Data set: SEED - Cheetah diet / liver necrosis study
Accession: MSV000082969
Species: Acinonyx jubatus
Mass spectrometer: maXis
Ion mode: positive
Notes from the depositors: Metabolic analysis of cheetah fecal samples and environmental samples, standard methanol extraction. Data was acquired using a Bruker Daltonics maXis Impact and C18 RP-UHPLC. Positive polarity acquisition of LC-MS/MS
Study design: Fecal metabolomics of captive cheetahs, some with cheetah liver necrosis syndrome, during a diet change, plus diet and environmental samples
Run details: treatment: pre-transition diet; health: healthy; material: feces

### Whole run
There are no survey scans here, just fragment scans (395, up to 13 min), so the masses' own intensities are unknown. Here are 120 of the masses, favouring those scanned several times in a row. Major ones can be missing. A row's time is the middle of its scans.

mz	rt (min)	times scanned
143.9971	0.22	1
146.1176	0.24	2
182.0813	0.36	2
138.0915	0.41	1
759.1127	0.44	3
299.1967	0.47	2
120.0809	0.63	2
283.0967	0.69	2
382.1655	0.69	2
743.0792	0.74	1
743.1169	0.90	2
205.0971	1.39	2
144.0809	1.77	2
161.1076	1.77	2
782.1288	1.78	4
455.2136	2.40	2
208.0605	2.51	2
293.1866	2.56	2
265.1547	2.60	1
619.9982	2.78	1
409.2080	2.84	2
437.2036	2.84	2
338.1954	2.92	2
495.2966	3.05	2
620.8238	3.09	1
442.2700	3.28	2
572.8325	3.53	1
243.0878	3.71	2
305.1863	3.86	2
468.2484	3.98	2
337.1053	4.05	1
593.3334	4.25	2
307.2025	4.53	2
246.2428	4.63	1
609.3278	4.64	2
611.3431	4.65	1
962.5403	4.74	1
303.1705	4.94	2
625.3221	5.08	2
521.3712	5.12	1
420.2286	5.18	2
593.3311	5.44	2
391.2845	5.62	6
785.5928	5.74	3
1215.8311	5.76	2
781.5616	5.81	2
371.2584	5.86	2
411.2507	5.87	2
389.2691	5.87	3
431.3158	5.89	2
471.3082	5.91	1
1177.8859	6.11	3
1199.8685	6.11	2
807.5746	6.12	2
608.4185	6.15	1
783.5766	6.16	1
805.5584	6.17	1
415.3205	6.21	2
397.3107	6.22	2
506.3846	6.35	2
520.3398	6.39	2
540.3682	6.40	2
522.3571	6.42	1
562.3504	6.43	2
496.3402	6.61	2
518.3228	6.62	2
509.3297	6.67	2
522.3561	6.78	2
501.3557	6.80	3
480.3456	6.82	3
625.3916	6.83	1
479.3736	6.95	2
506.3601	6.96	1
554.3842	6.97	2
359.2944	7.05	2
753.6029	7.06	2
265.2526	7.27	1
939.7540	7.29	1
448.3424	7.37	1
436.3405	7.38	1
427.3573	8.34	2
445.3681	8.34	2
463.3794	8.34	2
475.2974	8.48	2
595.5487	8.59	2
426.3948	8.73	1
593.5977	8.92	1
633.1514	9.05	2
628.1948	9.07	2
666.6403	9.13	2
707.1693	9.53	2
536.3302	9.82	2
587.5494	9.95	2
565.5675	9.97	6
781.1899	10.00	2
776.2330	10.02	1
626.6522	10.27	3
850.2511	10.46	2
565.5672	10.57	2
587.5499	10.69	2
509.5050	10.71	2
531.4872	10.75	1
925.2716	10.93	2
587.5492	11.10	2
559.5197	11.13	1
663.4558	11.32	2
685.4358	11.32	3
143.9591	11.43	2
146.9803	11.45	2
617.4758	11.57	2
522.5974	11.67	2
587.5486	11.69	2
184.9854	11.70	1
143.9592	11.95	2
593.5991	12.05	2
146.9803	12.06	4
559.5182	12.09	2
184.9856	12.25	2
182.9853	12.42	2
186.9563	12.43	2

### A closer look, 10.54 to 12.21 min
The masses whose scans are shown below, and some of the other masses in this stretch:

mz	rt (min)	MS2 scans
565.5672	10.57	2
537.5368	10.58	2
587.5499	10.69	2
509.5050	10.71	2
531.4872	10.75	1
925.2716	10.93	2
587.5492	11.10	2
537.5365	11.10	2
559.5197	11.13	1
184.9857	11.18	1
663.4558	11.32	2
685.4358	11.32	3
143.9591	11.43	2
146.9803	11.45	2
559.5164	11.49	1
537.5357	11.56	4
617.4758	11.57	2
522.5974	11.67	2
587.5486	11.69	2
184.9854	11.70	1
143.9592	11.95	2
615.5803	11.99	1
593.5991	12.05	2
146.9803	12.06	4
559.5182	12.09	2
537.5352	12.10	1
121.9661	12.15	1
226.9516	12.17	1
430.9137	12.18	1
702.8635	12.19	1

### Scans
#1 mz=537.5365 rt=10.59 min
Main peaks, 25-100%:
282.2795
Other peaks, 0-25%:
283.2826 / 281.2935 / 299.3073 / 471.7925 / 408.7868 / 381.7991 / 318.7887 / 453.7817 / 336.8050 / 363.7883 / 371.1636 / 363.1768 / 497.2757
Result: Ion C34H69N2O2+, likely [M+H]+ of C34H68N2O2; structure open. This scan alone may not settle the call. Estimated probability 0.76.
Peak formulas, by exact mass: 282.2795 = C18H36NO+
Chance of each structure for C34H68N2O2 [M+H]+: N-[2-(hexadecanoylamino)ethyl]hexadecanamide, CCCCCCCCCCCCCCCC(=O)NCCNC(=O)CCCCCCCCCCCCCCC (28%); 2-hexyl-N-[2-(2-hexyldecanoylamino)ethyl]decanamide, CCCCCCCCC(CCCCCC)C(=O)NCCNC(=O)C(CCCCCC)CCCCCCCC (5%); none of these (67%)

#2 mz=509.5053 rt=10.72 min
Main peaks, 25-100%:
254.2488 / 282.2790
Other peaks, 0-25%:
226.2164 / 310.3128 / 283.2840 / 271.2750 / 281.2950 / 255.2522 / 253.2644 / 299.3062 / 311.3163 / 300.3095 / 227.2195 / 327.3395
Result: Tentatively N-[2-(tetradecanoylamino)ethyl]hexadecanamide, CCCCCCCCCCCCCCCC(=O)NCCNC(=O)CCCCCCCCCCCCC or a related isomer (C32H64N2O2, [M+H]+). Estimated probability 0.50. Likely class: Fatty Acyls.
Peak formulas, by exact mass: 226.2164 = C14H28NO+; 253.2644 = C16H33N2+; 254.2488 = C16H32NO+; 271.2750 = C16H35N2O+; 281.2950 = C18H37N2+; 282.2790 = C18H36NO+; 299.3062 = C18H39N2O+

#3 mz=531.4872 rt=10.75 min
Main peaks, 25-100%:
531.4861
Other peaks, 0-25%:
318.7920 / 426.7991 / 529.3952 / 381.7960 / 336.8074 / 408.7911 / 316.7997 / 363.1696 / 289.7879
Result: Elutes with scan 2, and together they fit one molecule, C32H64N2O2, as [M+H]+ there and [M+Na]+ here. The ion is then C32H64N2NaO2+.

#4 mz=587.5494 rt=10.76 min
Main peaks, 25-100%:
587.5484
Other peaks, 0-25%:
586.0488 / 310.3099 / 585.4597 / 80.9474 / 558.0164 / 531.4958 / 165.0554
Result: Ion formula C36H72N2NaO2+; adduct and structure open. This ion alone may not settle the call.

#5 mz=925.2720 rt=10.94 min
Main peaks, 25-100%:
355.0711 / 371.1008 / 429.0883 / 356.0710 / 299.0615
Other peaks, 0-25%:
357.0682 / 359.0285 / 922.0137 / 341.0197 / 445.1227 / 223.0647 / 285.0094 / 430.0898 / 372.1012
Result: Likely siloxane background ion. Estimated probability 0.95.

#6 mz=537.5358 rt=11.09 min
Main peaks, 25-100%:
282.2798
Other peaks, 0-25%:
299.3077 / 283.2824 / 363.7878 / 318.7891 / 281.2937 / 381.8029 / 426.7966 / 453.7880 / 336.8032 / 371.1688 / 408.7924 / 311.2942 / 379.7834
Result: Tentatively N-[2-(hexadecanoylamino)ethyl]hexadecanamide, CCCCCCCCCCCCCCCC(=O)NCCNC(=O)CCCCCCCCCCCCCCC or a related isomer (C34H68N2O2, [M+H]+).

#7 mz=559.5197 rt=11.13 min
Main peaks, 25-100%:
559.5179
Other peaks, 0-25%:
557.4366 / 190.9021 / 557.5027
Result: Likely inorganic or metal-containing ion. This scan alone may not settle the call. Estimated probability 0.73.

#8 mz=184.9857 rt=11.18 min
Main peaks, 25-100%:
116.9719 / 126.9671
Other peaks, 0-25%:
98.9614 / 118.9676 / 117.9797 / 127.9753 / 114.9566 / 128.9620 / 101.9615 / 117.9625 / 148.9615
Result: Likely inorganic or metal-containing ion. Estimated probability 0.80.

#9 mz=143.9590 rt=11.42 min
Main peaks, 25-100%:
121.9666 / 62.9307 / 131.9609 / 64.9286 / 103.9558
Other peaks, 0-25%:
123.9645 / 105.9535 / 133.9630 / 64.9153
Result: Likely inorganic or metal-containing ion. Estimated probability 0.80.

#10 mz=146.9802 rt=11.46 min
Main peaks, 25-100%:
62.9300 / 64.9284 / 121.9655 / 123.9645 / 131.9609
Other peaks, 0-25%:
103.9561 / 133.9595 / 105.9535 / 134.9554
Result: Likely inorganic or metal-containing ion. Estimated probability 0.80.

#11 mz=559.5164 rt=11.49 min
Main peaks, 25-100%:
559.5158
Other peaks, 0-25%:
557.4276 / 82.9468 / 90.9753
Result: Likely inorganic or metal-containing ion. This scan alone may not settle the call. Estimated probability 0.78.

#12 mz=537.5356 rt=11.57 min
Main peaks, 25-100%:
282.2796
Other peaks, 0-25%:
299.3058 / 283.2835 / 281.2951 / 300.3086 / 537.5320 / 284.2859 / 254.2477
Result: Tentatively N-[2-(hexadecanoylamino)ethyl]hexadecanamide, CCCCCCCCCCCCCCCC(=O)NCCNC(=O)CCCCCCCCCCCCCCC or a related isomer (C34H68N2O2, [M+H]+). Estimated probability 0.68. Likely class: Fatty Acyls.
Peak formulas, by exact mass: 281.2951 = C18H37N2+; 282.2796 = C18H36NO+; 299.3058 = C18H39N2O+; 537.5320 = precursor

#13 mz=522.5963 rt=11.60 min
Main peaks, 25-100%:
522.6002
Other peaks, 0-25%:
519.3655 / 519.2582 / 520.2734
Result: Tentative composition C36H76N+.

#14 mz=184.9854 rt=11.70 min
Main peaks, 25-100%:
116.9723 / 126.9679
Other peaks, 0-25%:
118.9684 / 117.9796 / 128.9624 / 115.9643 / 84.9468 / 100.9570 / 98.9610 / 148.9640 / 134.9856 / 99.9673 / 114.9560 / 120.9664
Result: Likely inorganic or metal-containing ion. Estimated probability 0.80.

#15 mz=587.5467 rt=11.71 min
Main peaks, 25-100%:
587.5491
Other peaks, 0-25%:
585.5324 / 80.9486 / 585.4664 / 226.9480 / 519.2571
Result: Likely inorganic or metal-containing ion. Estimated probability 0.65.

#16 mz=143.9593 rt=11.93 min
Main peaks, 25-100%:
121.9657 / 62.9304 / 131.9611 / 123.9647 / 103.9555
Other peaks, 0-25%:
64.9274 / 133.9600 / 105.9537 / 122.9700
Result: Likely inorganic or metal-containing ion. Estimated probability 0.80.

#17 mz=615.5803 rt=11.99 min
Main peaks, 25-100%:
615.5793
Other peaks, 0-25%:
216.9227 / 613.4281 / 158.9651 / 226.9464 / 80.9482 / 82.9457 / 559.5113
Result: Likely inorganic or metal-containing ion. Estimated probability 0.80.

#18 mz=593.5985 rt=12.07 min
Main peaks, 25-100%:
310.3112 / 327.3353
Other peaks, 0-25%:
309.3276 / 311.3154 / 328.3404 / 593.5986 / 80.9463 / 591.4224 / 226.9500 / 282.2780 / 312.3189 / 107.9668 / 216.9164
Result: Tentative composition C38H77N2O2+. This spectrum alone may not be enough to confirm it. Estimated probability 0.70.
Peak formulas, by exact mass: 309.3276 = C20H41N2+; 310.3112 = C20H40NO+; 593.5986 = precursor
Chance of each structure for C38H76N2O2 [M+H]+: CCCCCCCCCCCCCCCCCC(=O)NCCNC(=O)CCCCCCCCCCCCCCCCC (41%); none of these (59%)

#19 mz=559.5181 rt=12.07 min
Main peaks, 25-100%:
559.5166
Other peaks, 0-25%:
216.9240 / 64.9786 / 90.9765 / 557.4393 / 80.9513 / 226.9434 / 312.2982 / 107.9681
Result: Ion formula C34H68N2NaO2+; adduct and structure open. This ion alone may not settle the call.

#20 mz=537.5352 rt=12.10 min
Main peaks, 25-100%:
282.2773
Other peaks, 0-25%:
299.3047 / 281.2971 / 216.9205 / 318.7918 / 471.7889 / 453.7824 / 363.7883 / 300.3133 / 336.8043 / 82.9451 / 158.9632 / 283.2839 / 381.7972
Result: Ion formula C34H69N2O2+; adduct and structure open.

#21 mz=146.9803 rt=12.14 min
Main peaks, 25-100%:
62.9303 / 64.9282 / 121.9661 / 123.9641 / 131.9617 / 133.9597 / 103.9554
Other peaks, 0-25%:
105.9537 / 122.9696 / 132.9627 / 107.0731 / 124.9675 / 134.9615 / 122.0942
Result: Likely inorganic or metal-containing ion. Estimated probability 0.80.

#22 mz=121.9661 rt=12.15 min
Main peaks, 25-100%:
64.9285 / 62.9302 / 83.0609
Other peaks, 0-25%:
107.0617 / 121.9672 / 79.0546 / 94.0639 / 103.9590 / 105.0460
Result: Likely inorganic or metal-containing ion. Estimated probability 0.80.

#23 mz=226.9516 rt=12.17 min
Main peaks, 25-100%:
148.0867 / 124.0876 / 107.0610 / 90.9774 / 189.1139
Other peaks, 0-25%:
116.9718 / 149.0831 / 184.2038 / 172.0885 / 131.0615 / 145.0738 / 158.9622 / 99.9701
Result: Likely salt cluster ion. This scan alone may not settle the call. Estimated probability 0.78.

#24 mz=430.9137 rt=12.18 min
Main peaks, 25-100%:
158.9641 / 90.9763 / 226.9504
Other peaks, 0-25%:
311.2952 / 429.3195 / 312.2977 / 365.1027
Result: Likely salt cluster ion. Estimated probability 0.84.

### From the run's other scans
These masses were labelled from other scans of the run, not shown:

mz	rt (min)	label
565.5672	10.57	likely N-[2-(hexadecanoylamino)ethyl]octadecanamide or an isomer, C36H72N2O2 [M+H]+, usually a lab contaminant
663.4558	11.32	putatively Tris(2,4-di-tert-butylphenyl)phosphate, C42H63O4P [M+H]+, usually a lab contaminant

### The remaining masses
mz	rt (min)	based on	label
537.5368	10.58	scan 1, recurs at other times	probably C34H68N2O2 [M+H]+ (perhaps background, or a peak's tail)
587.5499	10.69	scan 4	probably C36H72N2NaO2+
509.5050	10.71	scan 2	tentatively N-[2-(tetradecanoylamino)ethyl]hexadecanamide or an isomer, C32H64N2O2 [M+H]+, usually a lab contaminant
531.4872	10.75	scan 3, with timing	probably [M+Na]+ of the molecule that gives 509.5050 (C32H64N2O2), usually a lab contaminant
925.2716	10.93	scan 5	probably a siloxane background ion
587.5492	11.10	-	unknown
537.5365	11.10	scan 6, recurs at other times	tentatively N-[2-(hexadecanoylamino)ethyl]hexadecanamide or an isomer, C34H68N2O2 [M+H]+, usually a lab contaminant (perhaps background, or a peak's tail)
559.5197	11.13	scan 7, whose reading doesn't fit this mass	unknown
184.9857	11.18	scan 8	probably an inorganic or metal-containing ion
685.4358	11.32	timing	probably [M+Na]+ of the molecule that gives 663.4558 (putatively Tris(2,4-di-tert-butylphenyl)phosphate), usually a lab contaminant
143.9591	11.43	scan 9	probably an inorganic or metal-containing ion
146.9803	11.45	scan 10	probably an inorganic or metal-containing ion
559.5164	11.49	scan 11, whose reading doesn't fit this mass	unknown
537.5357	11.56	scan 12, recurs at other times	tentatively N-[2-(hexadecanoylamino)ethyl]hexadecanamide or an isomer, C34H68N2O2 [M+H]+, usually a lab contaminant (perhaps background, or a peak's tail)
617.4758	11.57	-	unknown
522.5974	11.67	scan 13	tentatively C36H76N+
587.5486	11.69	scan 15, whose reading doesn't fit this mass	unknown
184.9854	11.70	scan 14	probably an inorganic or metal-containing ion
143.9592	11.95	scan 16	probably an inorganic or metal-containing ion
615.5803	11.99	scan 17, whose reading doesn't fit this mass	unknown
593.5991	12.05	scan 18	tentatively C38H77N2O2+
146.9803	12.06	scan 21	probably an inorganic or metal-containing ion
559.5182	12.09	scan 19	probably C34H68N2NaO2+
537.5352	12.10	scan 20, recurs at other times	probably C34H69N2O2+ (perhaps background, or a peak's tail)
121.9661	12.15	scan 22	probably an inorganic or metal-containing ion
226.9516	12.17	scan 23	probably a salt cluster ion
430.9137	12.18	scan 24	probably a salt cluster ion
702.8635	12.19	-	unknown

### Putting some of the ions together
- At 10.71 min, 2 masses probably come from one molecule, tentatively N-[2-(tetradecanoylamino)ethyl]hexadecanamide or an isomer (C32H64N2O2), usually a lab contaminant: 509.5050 [M+H]+ and 531.4872 [M+Na]+.
- At 11.32 min, 2 masses probably come from one molecule, putatively Tris(2,4-di-tert-butylphenyl)phosphate (C42H63O4P), usually a lab contaminant: 663.4558 [M+H]+ and 685.4358 [M+Na]+.